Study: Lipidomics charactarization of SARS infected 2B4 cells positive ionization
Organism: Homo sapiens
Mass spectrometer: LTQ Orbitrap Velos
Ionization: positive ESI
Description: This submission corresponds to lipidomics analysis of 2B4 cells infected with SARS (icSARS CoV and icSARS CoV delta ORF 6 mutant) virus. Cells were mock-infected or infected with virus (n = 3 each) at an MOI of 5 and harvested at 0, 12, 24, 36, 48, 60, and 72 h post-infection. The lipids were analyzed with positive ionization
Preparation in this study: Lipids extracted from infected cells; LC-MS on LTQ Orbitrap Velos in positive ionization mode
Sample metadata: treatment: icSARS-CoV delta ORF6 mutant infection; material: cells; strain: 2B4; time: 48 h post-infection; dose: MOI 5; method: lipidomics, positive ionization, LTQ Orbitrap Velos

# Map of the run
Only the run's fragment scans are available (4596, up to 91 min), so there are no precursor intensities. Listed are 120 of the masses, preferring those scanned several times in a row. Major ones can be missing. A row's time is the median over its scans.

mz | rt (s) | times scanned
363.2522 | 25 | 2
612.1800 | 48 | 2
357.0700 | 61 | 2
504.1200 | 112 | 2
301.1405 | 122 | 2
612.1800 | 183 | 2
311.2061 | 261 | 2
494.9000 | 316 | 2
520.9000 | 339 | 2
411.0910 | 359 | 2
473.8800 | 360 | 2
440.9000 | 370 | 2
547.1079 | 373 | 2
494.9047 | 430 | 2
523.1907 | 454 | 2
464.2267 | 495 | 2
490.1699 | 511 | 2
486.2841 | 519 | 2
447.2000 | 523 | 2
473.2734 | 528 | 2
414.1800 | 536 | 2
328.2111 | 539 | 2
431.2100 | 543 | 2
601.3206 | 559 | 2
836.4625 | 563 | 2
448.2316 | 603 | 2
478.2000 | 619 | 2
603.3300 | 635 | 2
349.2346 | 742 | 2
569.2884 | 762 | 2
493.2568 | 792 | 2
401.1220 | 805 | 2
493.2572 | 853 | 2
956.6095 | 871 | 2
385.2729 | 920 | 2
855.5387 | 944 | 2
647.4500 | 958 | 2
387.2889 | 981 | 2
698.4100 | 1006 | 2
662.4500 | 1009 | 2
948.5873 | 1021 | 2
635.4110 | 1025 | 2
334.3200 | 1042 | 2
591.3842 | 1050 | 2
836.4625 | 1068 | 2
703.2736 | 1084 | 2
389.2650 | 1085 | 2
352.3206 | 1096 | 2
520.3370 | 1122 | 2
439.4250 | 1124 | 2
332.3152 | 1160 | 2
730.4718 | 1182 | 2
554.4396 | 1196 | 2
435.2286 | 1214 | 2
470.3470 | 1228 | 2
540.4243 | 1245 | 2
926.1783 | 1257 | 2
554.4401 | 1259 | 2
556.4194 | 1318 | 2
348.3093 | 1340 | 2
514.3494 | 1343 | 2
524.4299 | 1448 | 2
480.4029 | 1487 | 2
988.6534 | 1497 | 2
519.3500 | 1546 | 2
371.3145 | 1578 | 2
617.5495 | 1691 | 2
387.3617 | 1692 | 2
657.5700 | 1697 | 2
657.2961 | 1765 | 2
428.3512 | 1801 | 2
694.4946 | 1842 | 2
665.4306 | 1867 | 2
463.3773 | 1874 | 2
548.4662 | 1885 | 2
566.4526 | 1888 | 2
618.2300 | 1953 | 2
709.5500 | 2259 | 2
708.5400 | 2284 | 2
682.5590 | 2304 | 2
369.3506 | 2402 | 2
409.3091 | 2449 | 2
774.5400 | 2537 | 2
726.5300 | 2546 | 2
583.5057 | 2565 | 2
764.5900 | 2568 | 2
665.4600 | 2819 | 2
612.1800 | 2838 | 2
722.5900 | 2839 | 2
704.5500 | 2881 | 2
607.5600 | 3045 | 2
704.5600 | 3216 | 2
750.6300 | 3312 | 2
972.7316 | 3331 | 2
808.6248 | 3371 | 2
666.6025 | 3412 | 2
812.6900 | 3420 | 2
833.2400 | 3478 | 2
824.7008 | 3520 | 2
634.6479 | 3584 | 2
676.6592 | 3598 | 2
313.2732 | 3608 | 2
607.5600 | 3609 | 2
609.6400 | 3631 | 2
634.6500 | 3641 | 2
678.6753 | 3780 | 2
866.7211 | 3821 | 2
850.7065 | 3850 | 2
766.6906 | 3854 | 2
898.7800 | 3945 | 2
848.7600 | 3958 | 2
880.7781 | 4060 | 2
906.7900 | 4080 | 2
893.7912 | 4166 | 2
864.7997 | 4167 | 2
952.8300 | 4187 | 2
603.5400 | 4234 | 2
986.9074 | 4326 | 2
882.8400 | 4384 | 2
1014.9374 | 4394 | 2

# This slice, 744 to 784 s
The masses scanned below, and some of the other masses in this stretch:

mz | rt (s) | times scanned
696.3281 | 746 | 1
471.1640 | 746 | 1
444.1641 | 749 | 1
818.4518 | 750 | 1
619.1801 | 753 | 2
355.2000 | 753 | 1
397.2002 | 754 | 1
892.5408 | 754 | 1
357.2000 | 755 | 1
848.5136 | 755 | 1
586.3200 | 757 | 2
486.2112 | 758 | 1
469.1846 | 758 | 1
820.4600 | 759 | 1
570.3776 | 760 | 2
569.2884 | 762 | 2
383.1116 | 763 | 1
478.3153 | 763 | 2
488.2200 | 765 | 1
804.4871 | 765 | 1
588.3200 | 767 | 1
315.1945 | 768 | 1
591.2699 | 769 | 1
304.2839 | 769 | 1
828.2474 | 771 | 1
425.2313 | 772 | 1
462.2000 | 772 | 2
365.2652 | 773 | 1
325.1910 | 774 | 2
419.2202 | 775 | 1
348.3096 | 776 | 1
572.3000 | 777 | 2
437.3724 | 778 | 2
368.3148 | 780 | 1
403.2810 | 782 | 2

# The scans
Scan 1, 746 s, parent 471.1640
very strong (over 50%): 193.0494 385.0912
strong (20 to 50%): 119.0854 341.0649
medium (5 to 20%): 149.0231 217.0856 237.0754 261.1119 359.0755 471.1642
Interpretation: Likely formula C25H26O9 ([M+H]+, ion C25H27O9+).
Assigned peaks: m/z 471.1642 precursor; m/z 385.0912 C20H17O8+; m/z 359.0755 C18H15O8+; m/z 341.0649 C18H13O7+; m/z 261.1119 C15H17O4+; m/z 237.0754 C12H13O5+; m/z 217.0856 C13H13O3+; m/z 193.0494 C10H9O4+; m/z 149.0231 C8H5O3+; m/z 119.0854 C9H11+

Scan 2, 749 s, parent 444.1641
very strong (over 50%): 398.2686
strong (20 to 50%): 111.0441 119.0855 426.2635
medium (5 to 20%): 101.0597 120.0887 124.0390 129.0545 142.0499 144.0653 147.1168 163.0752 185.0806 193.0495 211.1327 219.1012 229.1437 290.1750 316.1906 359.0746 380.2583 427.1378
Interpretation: Likely formula C23H22O8 ([M+NH4]+, ion C23H26NO8+). This scan alone may not settle the call.
Assigned peaks: m/z 427.1378 C23H23O8+; m/z 359.0746 C18H15O8+; m/z 219.1012 C13H15O3+; m/z 211.1327 C12H19O3+; m/z 193.0495 C10H9O4+; m/z 185.0806 C9H13O4+; m/z 163.0752 C10H11O2+; m/z 147.1168 C11H15+; m/z 129.0545 C6H9O3+; m/z 119.0855 C9H11+; m/z 111.0441 C6H7O2+; m/z 101.0597 C5H9O2+

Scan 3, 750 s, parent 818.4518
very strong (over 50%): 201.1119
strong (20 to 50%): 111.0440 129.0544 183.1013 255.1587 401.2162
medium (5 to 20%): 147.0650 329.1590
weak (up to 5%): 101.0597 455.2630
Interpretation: Likely formula C40H64O16 ([M+NH4]+, ion C40H68NO16+).
Candidates for C40H64O16 [M+NH4]+, with the chance of each: O=C1CCCCC(=O)OCCCCOC(=O)CCCCC(=O)OCCCCOC(=O)CCCCC(=O)OCCCCOC(=O)CCCCC(=O)OCCCCO1, p=36%; something else, p=64%
Assigned peaks: m/z 401.2162 C20H33O8+; m/z 329.1590 C16H25O7+; m/z 255.1587 C14H23O4+; m/z 201.1119 C10H17O4+; m/z 183.1013 C10H15O3+; m/z 147.0650 C6H11O4+; m/z 129.0544 C6H9O3+; m/z 111.0440 C6H7O2+; m/z 101.0597 C5H9O2+

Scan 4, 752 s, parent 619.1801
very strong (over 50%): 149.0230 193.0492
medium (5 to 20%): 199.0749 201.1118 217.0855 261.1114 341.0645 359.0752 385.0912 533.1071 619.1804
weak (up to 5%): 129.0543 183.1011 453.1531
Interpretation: Candidate ion formulas, none certain: C33H31O12+, score 0.65. The first would be C33H30O12 as [M+H]+. Assuming C33H31O12+: fragment formulas: 533.1071 C28H21O11+, 453.1531 C25H25O8+, 385.0912 C20H17O8+, 359.0752 C18H15O8+, 341.0645 C18H13O7+, 261.1114 C15H17O4+, 217.0855 C13H13O3+, 201.1118 C10H17O4+, 199.0749 C13H11O2+, 193.0492 C10H9O4+, 149.0230 C8H5O3+.

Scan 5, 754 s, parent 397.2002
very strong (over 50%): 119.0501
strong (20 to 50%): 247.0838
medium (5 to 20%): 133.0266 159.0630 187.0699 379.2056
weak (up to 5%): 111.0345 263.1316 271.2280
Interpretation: Best ion formula, uncertain: C24H29O5+. This scan alone may not settle the call.

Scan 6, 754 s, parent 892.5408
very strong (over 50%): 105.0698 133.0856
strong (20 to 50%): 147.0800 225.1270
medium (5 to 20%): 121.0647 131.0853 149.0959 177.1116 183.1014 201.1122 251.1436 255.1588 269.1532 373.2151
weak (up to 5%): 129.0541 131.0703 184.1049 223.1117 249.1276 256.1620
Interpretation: Best ion formula, uncertain: C48H78NO14+.
Candidates for C48H74O14 [M+NH4]+, with the chance of each: CC(c1ccccc1)c1ccc(OCCOCCOCCOCCOCCOCCOCCOCCOCCOCCOCCOCCOCCO)c(C(C)c2ccccc2)c1, p=23%; something else, p=77%
Assigned peaks: m/z 373.2151 C26H29O2+; m/z 269.1532 C18H21O2+; m/z 255.1588 C14H23O4+; m/z 251.1436 C18H19O+; m/z 249.1276 C18H17O+; m/z 225.1270 C16H17O+; m/z 223.1117 C16H15O+; m/z 201.1122 C10H17O4+; m/z 183.1014 C10H15O3+; m/z 149.0959 C10H13O+; m/z 147.0800 C10H11O+; m/z 131.0853 C10H11+; m/z 131.0703 C6H11O3+; m/z 121.0647 C8H9O+; m/z 105.0698 C8H9+

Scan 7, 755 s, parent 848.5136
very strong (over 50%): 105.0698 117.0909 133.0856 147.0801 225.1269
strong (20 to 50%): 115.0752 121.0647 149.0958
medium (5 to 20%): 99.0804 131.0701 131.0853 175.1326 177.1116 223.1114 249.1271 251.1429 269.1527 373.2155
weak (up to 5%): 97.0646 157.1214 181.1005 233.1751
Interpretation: Fragments with one fitting formula: 149.0958 C10H13O+, 131.0853 C10H11+, 131.0701 C6H11O3+, 121.0647 C8H9O+, 117.0909 C6H13O2+, 115.0752 C6H11O2+, 105.0698 C8H9+, 99.0804 C6H11O+.

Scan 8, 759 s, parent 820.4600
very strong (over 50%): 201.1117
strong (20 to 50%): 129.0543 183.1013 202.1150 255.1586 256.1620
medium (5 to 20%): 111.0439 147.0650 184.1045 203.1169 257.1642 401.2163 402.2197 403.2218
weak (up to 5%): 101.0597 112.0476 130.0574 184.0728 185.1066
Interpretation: Best ion formula, uncertain: C40H68NO16+. What was isolated is the M+2 isotope of that ion.

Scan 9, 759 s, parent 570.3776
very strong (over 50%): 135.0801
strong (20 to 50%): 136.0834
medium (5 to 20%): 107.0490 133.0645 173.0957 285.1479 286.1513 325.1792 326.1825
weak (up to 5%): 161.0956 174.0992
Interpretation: Best ion formula, uncertain: C34H52NO6+. Another ion of the same compound would help confirm this.
Assigned peaks: m/z 325.1792 C21H25O3+; m/z 285.1479 C18H21O3+; m/z 173.0957 C12H13O+; m/z 135.0801 C9H11O+; m/z 133.0645 C9H9O+; m/z 107.0490 C7H7O+

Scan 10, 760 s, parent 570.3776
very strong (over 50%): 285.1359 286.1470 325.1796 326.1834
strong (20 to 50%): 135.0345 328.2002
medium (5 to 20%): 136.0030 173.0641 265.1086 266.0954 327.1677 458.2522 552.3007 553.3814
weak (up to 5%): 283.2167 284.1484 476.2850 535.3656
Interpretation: Best ion formula, uncertain: C34H52NO6+. Another ion of the same compound would help confirm this.

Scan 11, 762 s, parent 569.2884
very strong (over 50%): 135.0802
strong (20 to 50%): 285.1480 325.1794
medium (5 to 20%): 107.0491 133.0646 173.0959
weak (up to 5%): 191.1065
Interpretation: Tentatively CC(C)(c1ccc(O)cc1)c1ccc(OCC(O)COc2ccc(C(C)(C)c3ccc(OCC4CO4)cc3)cc2)cc1 or a related isomer (C36H40O6, [M+H]+). Likely class: Benzene and substituted derivatives.
Assigned peaks: m/z 325.1794 C21H25O3+; m/z 285.1480 C18H21O3+; m/z 173.0959 C12H13O+; m/z 135.0802 C9H11O+; m/z 133.0646 C9H9O+; m/z 107.0491 C7H7O+

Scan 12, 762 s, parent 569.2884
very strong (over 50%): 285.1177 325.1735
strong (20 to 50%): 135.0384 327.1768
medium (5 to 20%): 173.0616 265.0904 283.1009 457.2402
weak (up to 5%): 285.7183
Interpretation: Best ion formula, uncertain: C36H41O6+. This scan alone may not settle the call. Much of the strong signal is not assigned to this ion.

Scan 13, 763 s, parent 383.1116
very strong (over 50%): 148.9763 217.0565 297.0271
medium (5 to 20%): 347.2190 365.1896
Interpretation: Unassigned.

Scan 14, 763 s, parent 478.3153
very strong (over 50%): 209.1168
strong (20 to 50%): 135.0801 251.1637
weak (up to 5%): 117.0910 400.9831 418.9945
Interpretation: Tentatively CC(C)OCC(O)COc1ccc(C(C)(C)c2ccc(OCC(O)COC(C)C)cc2)cc1 (C27H40O6, [M+NH4]+). Likely class: Benzene and substituted derivatives.
Candidates for C27H40O6 [M+NH4]+, with the chance of each: CC(C)OCC(O)COc1ccc(C(C)(C)c2ccc(OCC(O)COC(C)C)cc2)cc1, p=60%; something else, p=40%
Assigned peaks: m/z 251.1637 C15H23O3+; m/z 209.1168 C12H17O3+; m/z 135.0801 C9H11O+

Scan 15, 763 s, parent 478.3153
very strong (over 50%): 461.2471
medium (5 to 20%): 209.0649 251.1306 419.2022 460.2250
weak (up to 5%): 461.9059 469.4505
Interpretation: Ion formula C27H44NO6+; adduct and structure open. This scan alone may not settle the call. Much of the strong signal is not assigned to this ion.

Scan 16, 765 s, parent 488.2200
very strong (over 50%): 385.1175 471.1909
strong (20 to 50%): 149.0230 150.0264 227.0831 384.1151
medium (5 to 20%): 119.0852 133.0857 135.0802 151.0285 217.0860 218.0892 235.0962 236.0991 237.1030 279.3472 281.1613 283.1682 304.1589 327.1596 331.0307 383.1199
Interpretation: Fragments with one fitting formula: 135.0802 C9H11O+, 133.0857 C6H13O3+, 119.0852 C9H11+. Candidate ion formulas, none certain: C25H31FN3O6+, score 0.22.

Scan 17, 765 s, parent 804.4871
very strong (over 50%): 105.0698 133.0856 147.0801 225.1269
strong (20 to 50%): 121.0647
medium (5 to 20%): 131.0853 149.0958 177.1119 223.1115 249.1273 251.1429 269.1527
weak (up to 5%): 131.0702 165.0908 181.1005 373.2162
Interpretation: Fragments with one fitting formula: 149.0958 C10H13O+, 131.0853 C10H11+, 121.0647 C8H9O+, 105.0698 C8H9+.

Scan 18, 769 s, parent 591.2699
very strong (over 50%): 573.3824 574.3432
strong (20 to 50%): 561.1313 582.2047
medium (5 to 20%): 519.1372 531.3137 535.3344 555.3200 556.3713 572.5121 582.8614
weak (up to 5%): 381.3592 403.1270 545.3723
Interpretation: Best ion formula, uncertain: C36H40NaO6+. Another ion of the same compound would help confirm this.

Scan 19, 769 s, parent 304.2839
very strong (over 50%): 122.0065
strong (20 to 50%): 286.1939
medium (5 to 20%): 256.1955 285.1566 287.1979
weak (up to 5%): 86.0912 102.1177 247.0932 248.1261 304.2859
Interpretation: Ion formula C17H38NO3+; adduct and structure open. This scan alone may not settle the call. Much of the strong signal is not assigned to this ion.

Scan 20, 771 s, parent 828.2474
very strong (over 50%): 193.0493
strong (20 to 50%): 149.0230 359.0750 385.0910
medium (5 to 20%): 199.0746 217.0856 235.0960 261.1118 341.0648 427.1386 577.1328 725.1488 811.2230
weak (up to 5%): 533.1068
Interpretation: Likely formula C43H38O16 ([M+NH4]+, ion C43H42NO16+).
Assigned peaks: m/z 811.2230 C43H39O16+; m/z 725.1488 C38H29O15+; m/z 577.1328 C30H25O12+; m/z 427.1386 C23H23O8+; m/z 385.0910 C20H17O8+; m/z 359.0750 C18H15O8+; m/z 341.0648 C18H13O7+; m/z 261.1118 C15H17O4+; m/z 235.0960 C13H15O4+; m/z 217.0856 C13H13O3+; m/z 199.0746 C13H11O2+; m/z 193.0493 C10H9O4+; m/z 149.0230 C8H5O3+

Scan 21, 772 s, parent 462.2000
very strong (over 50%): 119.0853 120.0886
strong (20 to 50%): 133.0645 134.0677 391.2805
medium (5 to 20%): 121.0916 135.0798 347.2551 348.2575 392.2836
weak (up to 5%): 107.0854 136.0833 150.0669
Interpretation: Best ion formula, uncertain: C26H28N3O5+. This scan alone may not settle the call.
Assigned peaks: m/z 135.0798 C9H11O+; m/z 133.0645 C9H9O+; m/z 119.0853 C9H11+

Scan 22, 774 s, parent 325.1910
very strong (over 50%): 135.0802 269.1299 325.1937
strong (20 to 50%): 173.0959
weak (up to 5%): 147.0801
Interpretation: Neutral losses: C4H8 to 269.1299. Candidate ion formulas, none certain: C18H30O3P+, score 0.10.

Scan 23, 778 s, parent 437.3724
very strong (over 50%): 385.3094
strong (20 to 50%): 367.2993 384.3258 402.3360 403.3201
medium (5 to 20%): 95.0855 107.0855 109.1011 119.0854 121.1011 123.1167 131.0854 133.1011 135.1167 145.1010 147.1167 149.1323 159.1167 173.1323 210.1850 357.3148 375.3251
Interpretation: Best ion formula, uncertain: C26H49N2O3+. This scan alone may not settle the call.

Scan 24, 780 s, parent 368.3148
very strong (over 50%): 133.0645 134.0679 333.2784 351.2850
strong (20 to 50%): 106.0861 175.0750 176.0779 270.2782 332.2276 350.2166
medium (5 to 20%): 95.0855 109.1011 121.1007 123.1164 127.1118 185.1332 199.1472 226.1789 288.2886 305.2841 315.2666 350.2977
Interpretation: Ion formula C22H42NO3+; adduct and structure open.
Assigned peaks: m/z 333.2784 C22H37O2+; m/z 315.2666 C22H35O+; m/z 305.2841 C21H37O+; m/z 288.2886 C17H38NO2+; m/z 270.2782 C17H36NO+; m/z 226.1789 C13H24NO2+; m/z 199.1472 C15H19+; m/z 185.1332 C14H17+; m/z 133.0645 C9H9O+; m/z 127.1118 C8H15O+; m/z 123.1164 C9H15+; m/z 121.1007 C9H13+; m/z 109.1011 C8H13+; m/z 95.0855 C7H11+

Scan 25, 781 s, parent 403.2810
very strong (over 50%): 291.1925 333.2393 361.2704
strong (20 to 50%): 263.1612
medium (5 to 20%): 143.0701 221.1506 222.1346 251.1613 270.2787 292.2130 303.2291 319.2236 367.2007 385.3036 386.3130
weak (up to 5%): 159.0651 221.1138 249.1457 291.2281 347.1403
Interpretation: Neutral losses: C2H2O to 361.2704. Fragments with one fitting formula: 143.0701 C7H11O3+.

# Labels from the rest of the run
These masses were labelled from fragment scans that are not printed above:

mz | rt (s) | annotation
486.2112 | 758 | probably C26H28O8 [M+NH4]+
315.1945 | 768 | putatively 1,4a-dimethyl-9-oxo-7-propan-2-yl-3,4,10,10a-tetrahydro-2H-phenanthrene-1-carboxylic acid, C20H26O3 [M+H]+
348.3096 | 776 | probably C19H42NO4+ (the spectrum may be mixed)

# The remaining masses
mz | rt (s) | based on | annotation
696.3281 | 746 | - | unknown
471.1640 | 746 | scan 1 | probably C25H26O9 [M+H]+
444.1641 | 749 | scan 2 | probably C23H22O8 [M+NH4]+
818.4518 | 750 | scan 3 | probably C40H64O16 [M+NH4]+
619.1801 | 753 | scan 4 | unknown
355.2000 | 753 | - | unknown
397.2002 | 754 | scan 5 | tentatively C24H29O5+
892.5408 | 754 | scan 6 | tentatively C48H78NO14+
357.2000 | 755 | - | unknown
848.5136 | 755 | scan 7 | unknown
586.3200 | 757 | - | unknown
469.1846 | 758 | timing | probably [M+H]+ of the molecule that gives 486.2112 (C26H28O8)
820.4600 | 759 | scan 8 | perhaps an isotope peak of C40H68NO16+
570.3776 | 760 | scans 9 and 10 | tentatively C34H52NO6+
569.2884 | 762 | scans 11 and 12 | tentatively CC(C)(c1ccc(O)cc1)c1ccc(OCC(O)COc2ccc(C(C)(C)c3ccc(OCC4CO4)cc3)cc2)cc1 or an isomer, C36H40O6 [M+H]+, usually a lab contaminant
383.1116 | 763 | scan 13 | unknown
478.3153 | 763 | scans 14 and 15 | tentatively CC(C)OCC(O)COc1ccc(C(C)(C)c2ccc(OCC(O)COC(C)C)cc2)cc1, C27H40O6 [M+NH4]+, usually a lab contaminant
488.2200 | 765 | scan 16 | unknown
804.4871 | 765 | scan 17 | unknown
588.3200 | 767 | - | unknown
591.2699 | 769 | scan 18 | tentatively C36H40NaO6+
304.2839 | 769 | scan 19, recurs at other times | probably C17H38NO3+ (the spectrum may be mixed) (perhaps background, or a peak's tail)
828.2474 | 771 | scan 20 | probably C43H38O16 [M+NH4]+
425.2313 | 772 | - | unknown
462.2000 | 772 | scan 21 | tentatively C26H28N3O5+
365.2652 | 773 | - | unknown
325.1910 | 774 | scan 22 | unknown
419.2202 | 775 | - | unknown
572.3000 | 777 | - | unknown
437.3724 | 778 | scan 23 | tentatively C26H49N2O3+
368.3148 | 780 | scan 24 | C22H42NO3+
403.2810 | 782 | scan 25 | unknown

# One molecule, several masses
- At 758 s, 2 masses probably come from one molecule, C26H28O8: 486.2112 [M+NH4]+ and 469.1846 [M+H]+.